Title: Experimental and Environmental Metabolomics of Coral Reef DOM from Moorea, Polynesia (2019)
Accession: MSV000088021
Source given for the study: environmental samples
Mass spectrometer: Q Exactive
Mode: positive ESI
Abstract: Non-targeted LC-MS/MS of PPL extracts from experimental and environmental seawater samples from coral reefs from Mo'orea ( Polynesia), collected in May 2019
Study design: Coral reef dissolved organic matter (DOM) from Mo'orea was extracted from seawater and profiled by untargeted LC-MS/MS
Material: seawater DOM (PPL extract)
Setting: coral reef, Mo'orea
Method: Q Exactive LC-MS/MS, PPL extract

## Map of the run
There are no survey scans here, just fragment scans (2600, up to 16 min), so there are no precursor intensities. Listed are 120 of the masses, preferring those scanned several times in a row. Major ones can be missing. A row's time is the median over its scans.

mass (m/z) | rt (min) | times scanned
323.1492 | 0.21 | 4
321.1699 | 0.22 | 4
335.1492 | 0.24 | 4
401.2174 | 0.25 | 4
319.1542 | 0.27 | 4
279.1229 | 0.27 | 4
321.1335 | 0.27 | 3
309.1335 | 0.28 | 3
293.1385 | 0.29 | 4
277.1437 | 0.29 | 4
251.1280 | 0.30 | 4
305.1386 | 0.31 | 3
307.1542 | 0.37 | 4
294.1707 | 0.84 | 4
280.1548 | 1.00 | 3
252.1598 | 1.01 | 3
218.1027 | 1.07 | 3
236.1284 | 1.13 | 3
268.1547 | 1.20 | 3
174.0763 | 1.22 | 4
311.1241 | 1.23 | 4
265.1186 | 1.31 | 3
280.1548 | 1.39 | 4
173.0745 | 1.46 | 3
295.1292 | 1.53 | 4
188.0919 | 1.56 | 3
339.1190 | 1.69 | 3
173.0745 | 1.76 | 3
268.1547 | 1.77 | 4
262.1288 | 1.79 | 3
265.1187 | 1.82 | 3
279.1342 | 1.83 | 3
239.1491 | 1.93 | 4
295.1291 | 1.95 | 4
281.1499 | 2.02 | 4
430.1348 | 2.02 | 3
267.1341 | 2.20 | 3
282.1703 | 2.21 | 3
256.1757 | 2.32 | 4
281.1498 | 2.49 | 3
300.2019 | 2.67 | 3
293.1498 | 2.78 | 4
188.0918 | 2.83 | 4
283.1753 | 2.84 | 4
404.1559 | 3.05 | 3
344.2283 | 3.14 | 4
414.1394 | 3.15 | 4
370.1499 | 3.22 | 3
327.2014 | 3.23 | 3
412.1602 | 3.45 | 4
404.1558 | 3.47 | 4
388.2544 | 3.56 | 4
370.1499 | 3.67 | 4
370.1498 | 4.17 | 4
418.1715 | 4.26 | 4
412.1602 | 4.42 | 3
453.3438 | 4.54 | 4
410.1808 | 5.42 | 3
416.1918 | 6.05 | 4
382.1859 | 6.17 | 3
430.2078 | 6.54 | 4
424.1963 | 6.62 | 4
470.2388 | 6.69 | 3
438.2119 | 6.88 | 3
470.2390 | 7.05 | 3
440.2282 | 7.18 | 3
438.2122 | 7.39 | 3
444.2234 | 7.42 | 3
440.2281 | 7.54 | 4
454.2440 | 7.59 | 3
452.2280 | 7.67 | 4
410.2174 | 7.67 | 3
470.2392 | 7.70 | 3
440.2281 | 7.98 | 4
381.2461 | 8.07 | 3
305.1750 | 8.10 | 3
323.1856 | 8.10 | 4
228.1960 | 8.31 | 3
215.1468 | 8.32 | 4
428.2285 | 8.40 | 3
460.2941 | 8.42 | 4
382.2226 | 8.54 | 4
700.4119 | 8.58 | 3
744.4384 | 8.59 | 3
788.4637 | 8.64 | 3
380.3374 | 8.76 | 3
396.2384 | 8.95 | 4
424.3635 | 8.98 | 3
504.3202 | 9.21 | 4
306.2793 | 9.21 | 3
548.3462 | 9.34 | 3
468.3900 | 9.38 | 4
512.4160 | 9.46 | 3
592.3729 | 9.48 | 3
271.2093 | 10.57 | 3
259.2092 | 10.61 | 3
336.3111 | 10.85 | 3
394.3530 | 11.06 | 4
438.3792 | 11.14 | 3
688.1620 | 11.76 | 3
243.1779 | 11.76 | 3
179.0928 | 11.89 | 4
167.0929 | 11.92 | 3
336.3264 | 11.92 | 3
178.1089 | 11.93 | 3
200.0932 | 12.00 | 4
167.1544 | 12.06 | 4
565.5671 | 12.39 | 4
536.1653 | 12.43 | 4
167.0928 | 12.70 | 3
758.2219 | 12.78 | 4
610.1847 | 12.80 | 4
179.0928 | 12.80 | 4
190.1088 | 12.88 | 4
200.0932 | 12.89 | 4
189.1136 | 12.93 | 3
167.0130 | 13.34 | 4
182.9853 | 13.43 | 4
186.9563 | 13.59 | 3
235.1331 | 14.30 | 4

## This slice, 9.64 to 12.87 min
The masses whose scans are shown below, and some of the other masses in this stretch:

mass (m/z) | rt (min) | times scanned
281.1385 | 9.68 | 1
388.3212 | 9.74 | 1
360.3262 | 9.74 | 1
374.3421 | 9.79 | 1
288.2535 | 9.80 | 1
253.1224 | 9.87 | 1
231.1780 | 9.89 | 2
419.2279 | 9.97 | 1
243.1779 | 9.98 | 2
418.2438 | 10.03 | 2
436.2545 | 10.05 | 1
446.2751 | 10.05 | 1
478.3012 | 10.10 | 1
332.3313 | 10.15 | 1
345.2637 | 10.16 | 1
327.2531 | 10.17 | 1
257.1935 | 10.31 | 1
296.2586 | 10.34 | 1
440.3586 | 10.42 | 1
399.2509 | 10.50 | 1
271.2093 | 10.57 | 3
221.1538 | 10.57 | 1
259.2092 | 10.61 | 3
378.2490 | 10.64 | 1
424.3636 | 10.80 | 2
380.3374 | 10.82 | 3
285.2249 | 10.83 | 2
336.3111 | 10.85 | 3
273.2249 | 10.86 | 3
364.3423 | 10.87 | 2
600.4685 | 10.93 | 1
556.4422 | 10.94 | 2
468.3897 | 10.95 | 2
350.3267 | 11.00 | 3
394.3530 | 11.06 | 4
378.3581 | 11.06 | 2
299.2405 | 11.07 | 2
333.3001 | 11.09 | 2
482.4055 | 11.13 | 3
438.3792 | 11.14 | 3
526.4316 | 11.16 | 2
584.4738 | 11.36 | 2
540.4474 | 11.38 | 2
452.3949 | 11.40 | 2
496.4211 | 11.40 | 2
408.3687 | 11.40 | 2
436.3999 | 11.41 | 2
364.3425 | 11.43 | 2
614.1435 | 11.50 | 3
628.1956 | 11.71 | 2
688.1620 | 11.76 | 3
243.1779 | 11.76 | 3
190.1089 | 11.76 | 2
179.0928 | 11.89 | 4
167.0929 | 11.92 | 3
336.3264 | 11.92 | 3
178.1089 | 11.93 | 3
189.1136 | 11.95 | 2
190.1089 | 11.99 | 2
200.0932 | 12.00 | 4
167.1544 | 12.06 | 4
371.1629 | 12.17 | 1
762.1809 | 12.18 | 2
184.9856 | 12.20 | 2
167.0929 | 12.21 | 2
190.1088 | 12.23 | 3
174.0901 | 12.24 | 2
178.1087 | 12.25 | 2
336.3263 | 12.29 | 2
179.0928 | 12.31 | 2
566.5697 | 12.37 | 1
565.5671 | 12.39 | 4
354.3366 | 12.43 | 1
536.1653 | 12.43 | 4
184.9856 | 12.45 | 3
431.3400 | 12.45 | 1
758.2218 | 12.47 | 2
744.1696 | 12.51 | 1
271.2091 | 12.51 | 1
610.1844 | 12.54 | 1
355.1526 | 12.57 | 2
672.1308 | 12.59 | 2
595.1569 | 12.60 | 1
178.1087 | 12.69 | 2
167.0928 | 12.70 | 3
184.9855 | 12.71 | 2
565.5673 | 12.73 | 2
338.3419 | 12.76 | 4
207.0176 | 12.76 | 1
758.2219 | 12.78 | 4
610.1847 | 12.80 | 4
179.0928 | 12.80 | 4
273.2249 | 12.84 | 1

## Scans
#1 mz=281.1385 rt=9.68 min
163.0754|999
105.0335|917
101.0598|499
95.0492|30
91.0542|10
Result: Composition C15H21O5+; not identified further. (p = 0.99). Class: Benzene and substituted derivatives.
Peak assignments: 163.0754 C10H11O2+; 105.0335 C7H5O+; 101.0598 C5H9O2+

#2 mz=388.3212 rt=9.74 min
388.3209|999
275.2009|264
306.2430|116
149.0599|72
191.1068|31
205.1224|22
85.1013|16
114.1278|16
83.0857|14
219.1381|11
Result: Composition C25H42NO2+; not identified further. (p = 0.99).
Peak assignments: 388.3209 C25H42NO2+ precursor; 306.2430 C19H32NO2+ (C6H10 lost); 275.2009 C18H27O2+; 219.1381 C14H19O2+; 205.1224 C13H17O2+; 191.1068 C12H15O2+; 149.0599 C9H9O2+; 114.1278 C7H16N+; 85.1013 C6H13+; 83.0857 C6H11+

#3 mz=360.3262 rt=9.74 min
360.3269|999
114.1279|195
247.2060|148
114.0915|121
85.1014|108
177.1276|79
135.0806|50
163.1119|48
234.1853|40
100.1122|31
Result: Likely formula C24H41NO ([M+H]+, ion C24H42NO+). (p = 0.72).
Peak assignments: 360.3269 C24H42NO+ precursor; 247.2060 C17H27O+; 234.1853 C15H24NO+; 177.1276 C12H17O+; 163.1119 C11H15O+; 135.0806 C9H11O+; 114.1279 C7H16N+; 114.0915 C6H12NO+; 100.1122 C6H14N+; 85.1014 C6H13+

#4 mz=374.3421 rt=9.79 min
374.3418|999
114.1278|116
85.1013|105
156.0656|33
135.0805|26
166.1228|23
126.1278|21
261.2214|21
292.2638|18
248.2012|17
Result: Likely formula C25H43NO ([M+H]+, ion C25H44NO+). (p = 0.87).
Peak assignments: 374.3418 C25H44NO+ precursor; 292.2638 C19H34NO+ (C6H10 lost); 261.2214 C18H29O+; 248.2012 C16H26NO+; 166.1228 C10H16NO+; 135.0805 C9H11O+; 126.1278 C8H16N+; 114.1278 C7H16N+; 85.1013 C6H13+

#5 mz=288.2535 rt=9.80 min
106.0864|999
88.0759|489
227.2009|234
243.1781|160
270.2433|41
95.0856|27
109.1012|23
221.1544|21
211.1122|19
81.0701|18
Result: Lauryl diethanolamide, CCCCCCCCCCCC(=O)N(CCO)CCO or a close isomer (C16H33NO3, [M+H]+). (p = 0.98). Class: Fatty Acyls.
Candidates for C16H33NO3 [M+H]+, with the chance of each: Lauryl diethanolamide, CCCCCCCCCCCC(=O)N(CCO)CCO, p=0.10; none of these, p=0.90
Peak assignments: 270.2433 C16H32NO2+ (H2O lost); 227.2009 C14H27O2+ (C2H7NO lost); 106.0864 C4H12NO2+; 88.0759 C4H10NO+

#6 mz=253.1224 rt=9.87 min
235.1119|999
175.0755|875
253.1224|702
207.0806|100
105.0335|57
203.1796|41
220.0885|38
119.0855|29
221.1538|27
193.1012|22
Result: Likely formula C17H16O2 ([M+H]+, ion C17H17O2+). (p = 0.99).
Peak assignments: 253.1224 C17H17O2+ precursor; 235.1119 C17H15O+ (H2O lost); 207.0806 C15H11O+ (C2H6O lost); 175.0755 C11H11O2+ (C6H6 lost); 105.0335 C7H5O+

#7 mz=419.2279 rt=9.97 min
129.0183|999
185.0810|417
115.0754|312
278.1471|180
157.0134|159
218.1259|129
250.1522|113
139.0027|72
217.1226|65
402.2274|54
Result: Likely formula C20H34O9 ([M+H]+, ion C20H35O9+). (p = 0.96). Class: Carboxylic acids and derivatives.
Candidates for C20H34O9 [M+H]+, with the chance of each: CCCCOC(=O)COC(=O)CC(O)(CC(=O)OCCCC)C(=O)OCCCC, p=0.09; CCCCOC(=O)COC(=O)C(O)(CC(=O)OCCCC)CC(=O)OCCCC, p=0.09; none of these, p=0.82
Peak assignments: 217.1226 C14H17O2+; 185.0810 C9H13O4+; 157.0134 C6H5O5+; 129.0183 C5H5O4+; 115.0754 C6H11O2+

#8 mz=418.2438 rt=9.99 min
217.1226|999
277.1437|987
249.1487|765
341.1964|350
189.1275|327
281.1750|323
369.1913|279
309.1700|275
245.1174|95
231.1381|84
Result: Likely formula C20H32O8 ([M+NH4]+, ion C20H36NO8+). (p = 0.96).
Peak assignments: 369.1913 C19H29O7+; 341.1964 C18H29O6+ (C2H7NO2 lost); 309.1700 C17H25O5+; 281.1750 C16H25O4+; 217.1226 C14H17O2+; 189.1275 C13H17O+

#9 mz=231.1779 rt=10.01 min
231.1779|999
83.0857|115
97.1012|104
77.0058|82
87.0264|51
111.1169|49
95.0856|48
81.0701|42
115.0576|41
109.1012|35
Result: Likely formula C13H26OS ([M+H]+, ion C13H27OS+). (p = 0.96).
Peak assignments: 231.1779 C13H27OS+ precursor; 115.0576 C6H11S+; 111.1169 C8H15+; 109.1012 C8H13+; 97.1012 C7H13+; 95.0856 C7H11+; 87.0264 C4H7S+; 83.0857 C6H11+; 81.0701 C6H9+; 77.0058 C2H5OS+

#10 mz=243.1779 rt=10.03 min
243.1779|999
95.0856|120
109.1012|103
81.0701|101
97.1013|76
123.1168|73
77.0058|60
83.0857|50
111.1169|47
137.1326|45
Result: Composition C14H27OS+; not identified further. (p = 0.90).
Peak assignments: 243.1779 C14H27OS+ precursor; 137.1326 C10H17+; 123.1168 C9H15+; 111.1169 C8H15+; 109.1012 C8H13+; 97.1013 C7H13+; 95.0856 C7H11+; 83.0857 C6H11+; 81.0701 C6H9+; 77.0058 C2H5OS+

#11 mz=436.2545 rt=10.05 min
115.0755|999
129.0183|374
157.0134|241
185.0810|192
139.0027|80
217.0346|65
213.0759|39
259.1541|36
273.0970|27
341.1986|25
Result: Comes out with scan 7, and the two masses fit one molecule, C20H34O9, as [M+H]+ there and [M+NH4]+ here. Tentatively CCCCOC(=O)COC(=O)CC(O)(CC(=O)OCCCC)C(=O)OCCCC or a related isomer (C20H34O9, [M+NH4]+). (p = 0.52). Class: Carboxylic acids and derivatives.
Peak assignments: 217.0346 C8H9O7+; 185.0810 C9H13O4+; 157.0134 C6H5O5+; 129.0183 C5H5O4+; 115.0755 C6H11O2+

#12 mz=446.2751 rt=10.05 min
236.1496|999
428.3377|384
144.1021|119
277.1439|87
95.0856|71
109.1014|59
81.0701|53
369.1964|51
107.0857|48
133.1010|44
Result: Composition C22H40NO8+; not identified further. This scan alone may not settle the call. (p = 0.96).
Peak assignments: 236.1496 C10H22NO5+; 133.1010 C10H13+; 109.1014 C8H13+; 107.0857 C8H11+; 95.0856 C7H11+; 81.0701 C6H9+

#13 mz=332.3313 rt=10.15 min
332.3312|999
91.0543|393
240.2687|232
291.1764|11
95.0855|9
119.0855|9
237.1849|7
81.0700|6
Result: Composition C23H42N+; not identified further. (p = 1.00). Class: Benzene and substituted derivatives.
Peak assignments: 332.3312 C23H42N+ precursor; 240.2687 C16H34N+ (C7H8 lost); 91.0543 C7H7+

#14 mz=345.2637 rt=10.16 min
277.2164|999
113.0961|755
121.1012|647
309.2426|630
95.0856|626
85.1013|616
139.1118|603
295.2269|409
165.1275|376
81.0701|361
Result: A weak lead: FA 18:1;O3 methyl ester, C19H36O5, [M+H]+. (p = 0.54).
Peak assignments: 309.2426 C19H33O3+ (2 H2O lost); 295.2269 C18H31O3+; 277.2164 C18H29O2+; 165.1275 C11H17O+; 139.1118 C9H15O+; 121.1012 C9H13+; 113.0961 C7H13O+; 95.0856 C7H11+; 85.1013 C6H13+; 81.0701 C6H9+

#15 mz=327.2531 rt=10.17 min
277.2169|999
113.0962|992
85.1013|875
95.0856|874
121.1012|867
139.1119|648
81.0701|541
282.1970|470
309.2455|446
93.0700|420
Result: Comes out with scan 14, and the two masses fit one molecule, C19H36O5, as [M+H]+ there and [M+H-H2O]+ here. That would make the ion C19H35O4+.
Peak assignments: 277.2169 C18H29O2+; 139.1119 C9H15O+; 121.1012 C9H13+; 113.0962 C7H13O+; 95.0856 C7H11+; 93.0700 C7H9+; 85.1013 C6H13+; 81.0701 C6H9+

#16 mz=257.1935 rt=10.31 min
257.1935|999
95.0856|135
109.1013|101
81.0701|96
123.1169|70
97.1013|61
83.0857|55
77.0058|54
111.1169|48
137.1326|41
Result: Composition C15H29OS+; not identified further. (p = 0.95).
Peak assignments: 257.1935 C15H29OS+ precursor; 137.1326 C10H17+; 123.1169 C9H15+; 111.1169 C8H15+; 109.1013 C8H13+; 97.1013 C7H13+; 95.0856 C7H11+; 83.0857 C6H11+; 81.0701 C6H9+; 77.0058 C2H5OS+

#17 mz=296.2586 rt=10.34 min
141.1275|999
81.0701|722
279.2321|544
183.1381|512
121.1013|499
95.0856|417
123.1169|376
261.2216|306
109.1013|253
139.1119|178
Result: Composition C18H34NO2+; not identified further. (p = 1.00).
Peak assignments: 279.2321 C18H31O2+ (NH3 lost); 261.2216 C18H29O+ (H2O + NH3 lost); 183.1381 C11H19O2+; 141.1275 C9H17O+; 139.1119 C9H15O+; 123.1169 C9H15+; 121.1013 C9H13+; 109.1013 C8H13+; 95.0856 C7H11+; 81.0701 C6H9+

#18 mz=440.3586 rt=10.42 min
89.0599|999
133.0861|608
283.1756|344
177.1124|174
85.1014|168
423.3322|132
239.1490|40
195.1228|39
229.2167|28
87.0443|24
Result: Likely formula C22H46O7 ([M+NH4]+, ion C22H50NO7+). (p = 0.99).
Candidates for C22H46O7 [M+NH4]+, with the chance of each: CCCCCCCCCCOCCOCCOCCOCCOCCOCCO, p=0.45; CC(C)CCCCCCCOCCOCCOCCOCCOCCOCCO, p=0.06; none of these, p=0.49
Peak assignments: 423.3322 C22H47O7+ (NH3 lost); 283.1756 C12H27O7+; 177.1124 C8H17O4+; 133.0861 C6H13O3+; 89.0599 C4H9O2+; 85.1014 C6H13+

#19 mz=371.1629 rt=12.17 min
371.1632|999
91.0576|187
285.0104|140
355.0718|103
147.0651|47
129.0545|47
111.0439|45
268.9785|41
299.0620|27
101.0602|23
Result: Reads as siloxane background ion. (p = 0.95)

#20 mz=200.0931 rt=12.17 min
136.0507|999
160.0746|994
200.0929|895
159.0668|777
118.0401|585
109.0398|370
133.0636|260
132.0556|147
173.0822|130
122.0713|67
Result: Composition C10H10N5+; not identified further. (p = 0.93).
Peak assignments: 200.0929 C10H10N5+ precursor; 173.0822 C9H9N4+ (HCN lost); 160.0746 C8H8N4+•; 159.0668 C8H7N4+ (C2H3N lost); 133.0636 C7H7N3+•; 132.0556 C7H6N3+ (C3H4N2 lost); 122.0713 C6H8N3+ (C4H2N2 lost); 118.0401 C6H4N3+ (C4H6N2 lost)

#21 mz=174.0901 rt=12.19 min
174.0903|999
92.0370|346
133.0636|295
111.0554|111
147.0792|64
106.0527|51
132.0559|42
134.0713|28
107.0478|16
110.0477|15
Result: Losses from the precursor: HCN to 147.0792. Small ions: 134.0713 C7H8N3+, 132.0559 C7H6N3+.

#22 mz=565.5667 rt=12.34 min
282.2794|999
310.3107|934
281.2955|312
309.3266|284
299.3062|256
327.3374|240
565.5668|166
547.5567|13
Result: Likely N-[2-(hexadecanoylamino)ethyl]octadecanamide, CCCCCCCCCCCCCCCCCC(=O)NCCNC(=O)CCCCCCCCCCCCCCC or a close isomer (C36H72N2O2, [M+H]+). (p = 0.73).
Peak assignments: 565.5668 C36H73N2O2+ precursor; 327.3374 C20H43N2O+; 310.3107 C20H40NO+; 309.3266 C20H41N2+; 299.3062 C18H39N2O+; 282.2794 C18H36NO+; 281.2955 C18H37N2+

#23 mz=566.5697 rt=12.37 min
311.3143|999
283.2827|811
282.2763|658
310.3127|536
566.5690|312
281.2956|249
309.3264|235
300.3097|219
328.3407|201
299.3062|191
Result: Composition C36H73N2O2+; not identified further. What was isolated is the M+1 isotope of that ion.

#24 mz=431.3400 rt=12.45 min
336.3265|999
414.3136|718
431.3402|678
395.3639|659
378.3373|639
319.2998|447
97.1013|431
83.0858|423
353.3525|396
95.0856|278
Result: Candidate ion formulas, none certain: C24H48ClN2O2+ 0.24. Losses from the precursor: NH3 to 414.3136, HCl to 395.3639. Small ions: 97.1013 C7H13+, 95.0856 C7H11+, 83.0858 C6H11+.

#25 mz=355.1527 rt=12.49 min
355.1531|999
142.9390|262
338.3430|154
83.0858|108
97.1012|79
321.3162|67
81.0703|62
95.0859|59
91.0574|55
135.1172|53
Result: Small ions: 135.1172 C10H15+, 97.1012 C7H13+, 95.0859 C7H11+, 83.0858 C6H11+, 81.0703 C6H9+.

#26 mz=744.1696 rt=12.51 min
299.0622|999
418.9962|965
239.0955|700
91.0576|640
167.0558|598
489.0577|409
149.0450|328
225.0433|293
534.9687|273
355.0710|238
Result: Reads as siloxane background ion. (p = 0.95)

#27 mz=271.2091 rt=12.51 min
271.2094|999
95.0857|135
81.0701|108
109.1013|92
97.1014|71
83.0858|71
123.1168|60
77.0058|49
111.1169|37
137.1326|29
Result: Likely formula C16H30OS ([M+H]+, ion C16H31OS+). (p = 0.87).
Peak assignments: 271.2094 C16H31OS+ precursor; 137.1326 C10H17+; 123.1168 C9H15+; 111.1169 C8H15+; 109.1013 C8H13+; 97.1014 C7H13+; 95.0857 C7H11+; 83.0858 C6H11+; 81.0701 C6H9+; 77.0058 C2H5OS+

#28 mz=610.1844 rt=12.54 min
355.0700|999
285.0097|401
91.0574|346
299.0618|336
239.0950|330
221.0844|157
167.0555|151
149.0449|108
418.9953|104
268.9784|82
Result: Reads as siloxane background ion. (p = 0.95)

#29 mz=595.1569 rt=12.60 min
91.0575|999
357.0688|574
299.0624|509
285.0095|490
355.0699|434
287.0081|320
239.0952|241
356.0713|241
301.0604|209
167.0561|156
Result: Small ions: 167.0561 C6H7N4O2+.

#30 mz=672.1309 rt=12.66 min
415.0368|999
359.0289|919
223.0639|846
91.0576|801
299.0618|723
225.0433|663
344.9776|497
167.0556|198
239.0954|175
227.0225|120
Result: Reads as siloxane background ion. (p = 0.95)

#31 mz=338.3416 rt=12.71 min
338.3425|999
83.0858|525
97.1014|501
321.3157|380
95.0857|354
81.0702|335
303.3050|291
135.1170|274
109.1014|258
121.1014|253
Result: Likely formula C22H43NO ([M+H]+, ion C22H44NO+). (p = 0.98). Class: Fatty Acyls.
Peak assignments: 338.3425 C22H44NO+ precursor; 321.3157 C22H41O+ (NH3 lost); 303.3050 C22H39+ (H2O + NH3 lost); 135.1170 C10H15+; 121.1014 C9H13+; 109.1014 C8H13+; 97.1014 C7H13+; 95.0857 C7H11+; 83.0858 C6H11+; 81.0702 C6H9+

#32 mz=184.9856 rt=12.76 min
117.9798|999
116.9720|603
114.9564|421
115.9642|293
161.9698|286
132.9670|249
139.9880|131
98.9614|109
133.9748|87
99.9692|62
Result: Reads as inorganic or metal-containing ion. (p = 0.80)

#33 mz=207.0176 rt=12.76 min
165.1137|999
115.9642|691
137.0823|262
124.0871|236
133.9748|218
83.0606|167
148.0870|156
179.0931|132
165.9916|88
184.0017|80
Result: Small ions: 83.0606 C4H7N2+.

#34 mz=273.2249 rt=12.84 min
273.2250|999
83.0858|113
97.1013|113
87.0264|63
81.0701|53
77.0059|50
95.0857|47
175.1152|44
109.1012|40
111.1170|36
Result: Likely formula C16H32OS ([M+H]+, ion C16H33OS+). (p = 0.85).
Peak assignments: 273.2250 C16H33OS+ precursor; 175.1152 C9H19OS+ (C7H14 lost); 111.1170 C8H15+; 109.1012 C8H13+; 97.1013 C7H13+; 95.0857 C7H11+; 87.0264 C4H7S+; 83.0858 C6H11+; 81.0701 C6H9+; 77.0059 C2H5OS+

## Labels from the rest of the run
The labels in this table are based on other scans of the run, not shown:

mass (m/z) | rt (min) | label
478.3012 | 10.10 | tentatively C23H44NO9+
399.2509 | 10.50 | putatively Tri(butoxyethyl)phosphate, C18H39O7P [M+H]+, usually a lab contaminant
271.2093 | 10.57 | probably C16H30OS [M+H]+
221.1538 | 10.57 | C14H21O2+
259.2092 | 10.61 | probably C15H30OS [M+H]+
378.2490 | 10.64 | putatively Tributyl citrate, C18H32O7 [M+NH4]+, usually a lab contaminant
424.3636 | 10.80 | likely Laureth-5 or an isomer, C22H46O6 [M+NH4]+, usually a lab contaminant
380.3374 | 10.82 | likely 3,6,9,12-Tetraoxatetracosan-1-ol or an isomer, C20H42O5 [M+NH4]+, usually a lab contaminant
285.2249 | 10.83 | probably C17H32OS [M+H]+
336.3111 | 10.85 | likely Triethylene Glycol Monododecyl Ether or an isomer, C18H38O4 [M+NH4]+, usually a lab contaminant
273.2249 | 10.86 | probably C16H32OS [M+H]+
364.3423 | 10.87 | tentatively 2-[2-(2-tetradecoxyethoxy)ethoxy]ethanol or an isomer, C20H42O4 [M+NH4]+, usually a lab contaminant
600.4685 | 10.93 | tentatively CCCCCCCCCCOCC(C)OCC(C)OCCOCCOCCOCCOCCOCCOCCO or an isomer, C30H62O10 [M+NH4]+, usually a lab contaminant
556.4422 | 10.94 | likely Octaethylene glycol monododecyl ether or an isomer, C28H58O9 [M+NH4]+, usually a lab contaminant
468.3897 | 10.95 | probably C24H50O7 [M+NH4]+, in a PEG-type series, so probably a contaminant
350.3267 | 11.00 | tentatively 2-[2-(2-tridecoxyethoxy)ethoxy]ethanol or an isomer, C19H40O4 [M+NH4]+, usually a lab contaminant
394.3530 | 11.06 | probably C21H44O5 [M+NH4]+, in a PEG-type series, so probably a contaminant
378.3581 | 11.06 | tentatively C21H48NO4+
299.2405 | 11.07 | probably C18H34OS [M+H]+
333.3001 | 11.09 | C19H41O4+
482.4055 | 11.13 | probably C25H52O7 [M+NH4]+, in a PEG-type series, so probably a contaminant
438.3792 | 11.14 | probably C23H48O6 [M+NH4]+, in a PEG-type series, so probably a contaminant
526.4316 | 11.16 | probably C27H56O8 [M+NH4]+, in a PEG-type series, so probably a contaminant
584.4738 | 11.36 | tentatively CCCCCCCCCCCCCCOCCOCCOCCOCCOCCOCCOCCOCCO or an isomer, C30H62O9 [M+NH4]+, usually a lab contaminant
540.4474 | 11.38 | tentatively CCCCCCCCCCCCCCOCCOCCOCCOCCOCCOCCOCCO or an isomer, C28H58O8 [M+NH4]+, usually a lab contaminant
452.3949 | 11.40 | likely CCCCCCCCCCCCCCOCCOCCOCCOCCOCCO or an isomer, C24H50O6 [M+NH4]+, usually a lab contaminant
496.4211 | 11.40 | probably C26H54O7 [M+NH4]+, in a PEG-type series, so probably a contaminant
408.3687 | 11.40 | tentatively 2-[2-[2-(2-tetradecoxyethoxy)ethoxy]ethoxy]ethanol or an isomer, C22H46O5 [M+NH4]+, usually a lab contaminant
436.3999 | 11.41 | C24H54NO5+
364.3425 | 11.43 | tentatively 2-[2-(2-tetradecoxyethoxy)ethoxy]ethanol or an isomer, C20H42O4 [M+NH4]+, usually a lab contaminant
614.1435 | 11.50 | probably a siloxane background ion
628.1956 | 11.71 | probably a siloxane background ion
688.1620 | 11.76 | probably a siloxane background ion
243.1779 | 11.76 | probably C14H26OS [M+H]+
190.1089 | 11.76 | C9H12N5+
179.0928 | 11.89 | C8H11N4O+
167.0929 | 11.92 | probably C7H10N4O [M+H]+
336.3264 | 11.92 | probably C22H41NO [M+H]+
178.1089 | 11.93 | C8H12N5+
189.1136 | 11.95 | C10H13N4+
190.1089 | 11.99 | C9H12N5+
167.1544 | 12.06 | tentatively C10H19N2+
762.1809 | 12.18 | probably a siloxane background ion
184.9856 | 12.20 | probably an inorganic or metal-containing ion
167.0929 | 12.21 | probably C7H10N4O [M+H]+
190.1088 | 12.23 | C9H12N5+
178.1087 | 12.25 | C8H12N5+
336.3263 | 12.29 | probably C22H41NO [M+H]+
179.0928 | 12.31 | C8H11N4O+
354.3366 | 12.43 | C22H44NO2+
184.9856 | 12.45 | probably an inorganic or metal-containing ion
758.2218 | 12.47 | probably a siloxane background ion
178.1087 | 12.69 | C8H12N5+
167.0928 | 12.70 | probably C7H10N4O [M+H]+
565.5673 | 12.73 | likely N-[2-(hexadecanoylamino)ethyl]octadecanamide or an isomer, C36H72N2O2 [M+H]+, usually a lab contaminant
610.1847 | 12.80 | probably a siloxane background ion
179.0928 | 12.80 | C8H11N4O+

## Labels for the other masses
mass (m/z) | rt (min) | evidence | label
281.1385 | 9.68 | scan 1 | C15H21O5+
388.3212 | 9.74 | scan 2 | C25H42NO2+
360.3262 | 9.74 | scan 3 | probably C24H41NO [M+H]+
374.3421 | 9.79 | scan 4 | probably C25H43NO [M+H]+
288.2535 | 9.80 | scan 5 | Lauryl diethanolamide or an isomer, C16H33NO3 [M+H]+, usually a lab contaminant
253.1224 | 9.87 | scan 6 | probably C17H16O2 [M+H]+
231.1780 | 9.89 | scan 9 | probably C13H26OS [M+H]+
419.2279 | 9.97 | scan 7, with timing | probably [M+H]+ of the molecule that gives 436.2545 (C20H34O9), usually a lab contaminant
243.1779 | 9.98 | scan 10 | C14H27OS+
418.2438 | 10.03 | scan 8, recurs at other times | probably C20H32O8 [M+NH4]+ (perhaps background, or a peak's tail)
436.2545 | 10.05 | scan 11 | tentatively CCCCOC(=O)COC(=O)CC(O)(CC(=O)OCCCC)C(=O)OCCCC or an isomer, C20H34O9 [M+NH4]+, usually a lab contaminant
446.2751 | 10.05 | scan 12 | probably C22H40NO8+
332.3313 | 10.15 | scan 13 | C23H42N+
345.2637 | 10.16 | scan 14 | tentatively FA 18:1;O3 methyl ester, C19H36O5 [M+H]+
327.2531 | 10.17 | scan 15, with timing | probably [M+H-H2O]+ of the molecule that gives 345.2637 (tentatively FA 18:1;O3 methyl ester)
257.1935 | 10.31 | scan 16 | C15H29OS+
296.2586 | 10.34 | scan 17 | C18H34NO2+
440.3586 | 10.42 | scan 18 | probably C22H46O7 [M+NH4]+
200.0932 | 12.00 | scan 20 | C10H10N5+
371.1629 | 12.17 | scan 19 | probably a siloxane background ion
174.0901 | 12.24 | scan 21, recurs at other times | no label (perhaps background, or a peak's tail)
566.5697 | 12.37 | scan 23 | perhaps an isotope peak of C36H73N2O2+
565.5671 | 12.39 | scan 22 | likely N-[2-(hexadecanoylamino)ethyl]octadecanamide or an isomer, C36H72N2O2 [M+H]+, usually a lab contaminant
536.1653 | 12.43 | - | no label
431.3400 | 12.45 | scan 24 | no label
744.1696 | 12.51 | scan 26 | probably a siloxane background ion
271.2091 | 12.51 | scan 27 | probably C16H30OS [M+H]+
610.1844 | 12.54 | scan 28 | probably a siloxane background ion
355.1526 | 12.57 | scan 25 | no label
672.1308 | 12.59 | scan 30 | probably a siloxane background ion
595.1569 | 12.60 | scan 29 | no label
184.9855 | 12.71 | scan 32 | probably an inorganic or metal-containing ion
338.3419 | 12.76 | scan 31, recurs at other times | probably C22H43NO [M+H]+ (perhaps background, or a peak's tail)
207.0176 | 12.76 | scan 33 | no label
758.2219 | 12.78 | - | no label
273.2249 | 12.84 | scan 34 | probably C16H32OS [M+H]+

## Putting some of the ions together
- At 10.05 min, 2 masses probably come from one molecule, tentatively CCCCOC(=O)COC(=O)CC(O)(CC(=O)OCCCC)C(=O)OCCCC or an isomer (C20H34O9), usually a lab contaminant: 436.2545 [M+NH4]+ and 419.2279 [M+H]+.
- At 10.16 min, 2 masses probably come from one molecule, tentatively FA 18:1;O3 methyl ester (C19H36O5): 345.2637 [M+H]+ and 327.2531 [M+H-H2O]+.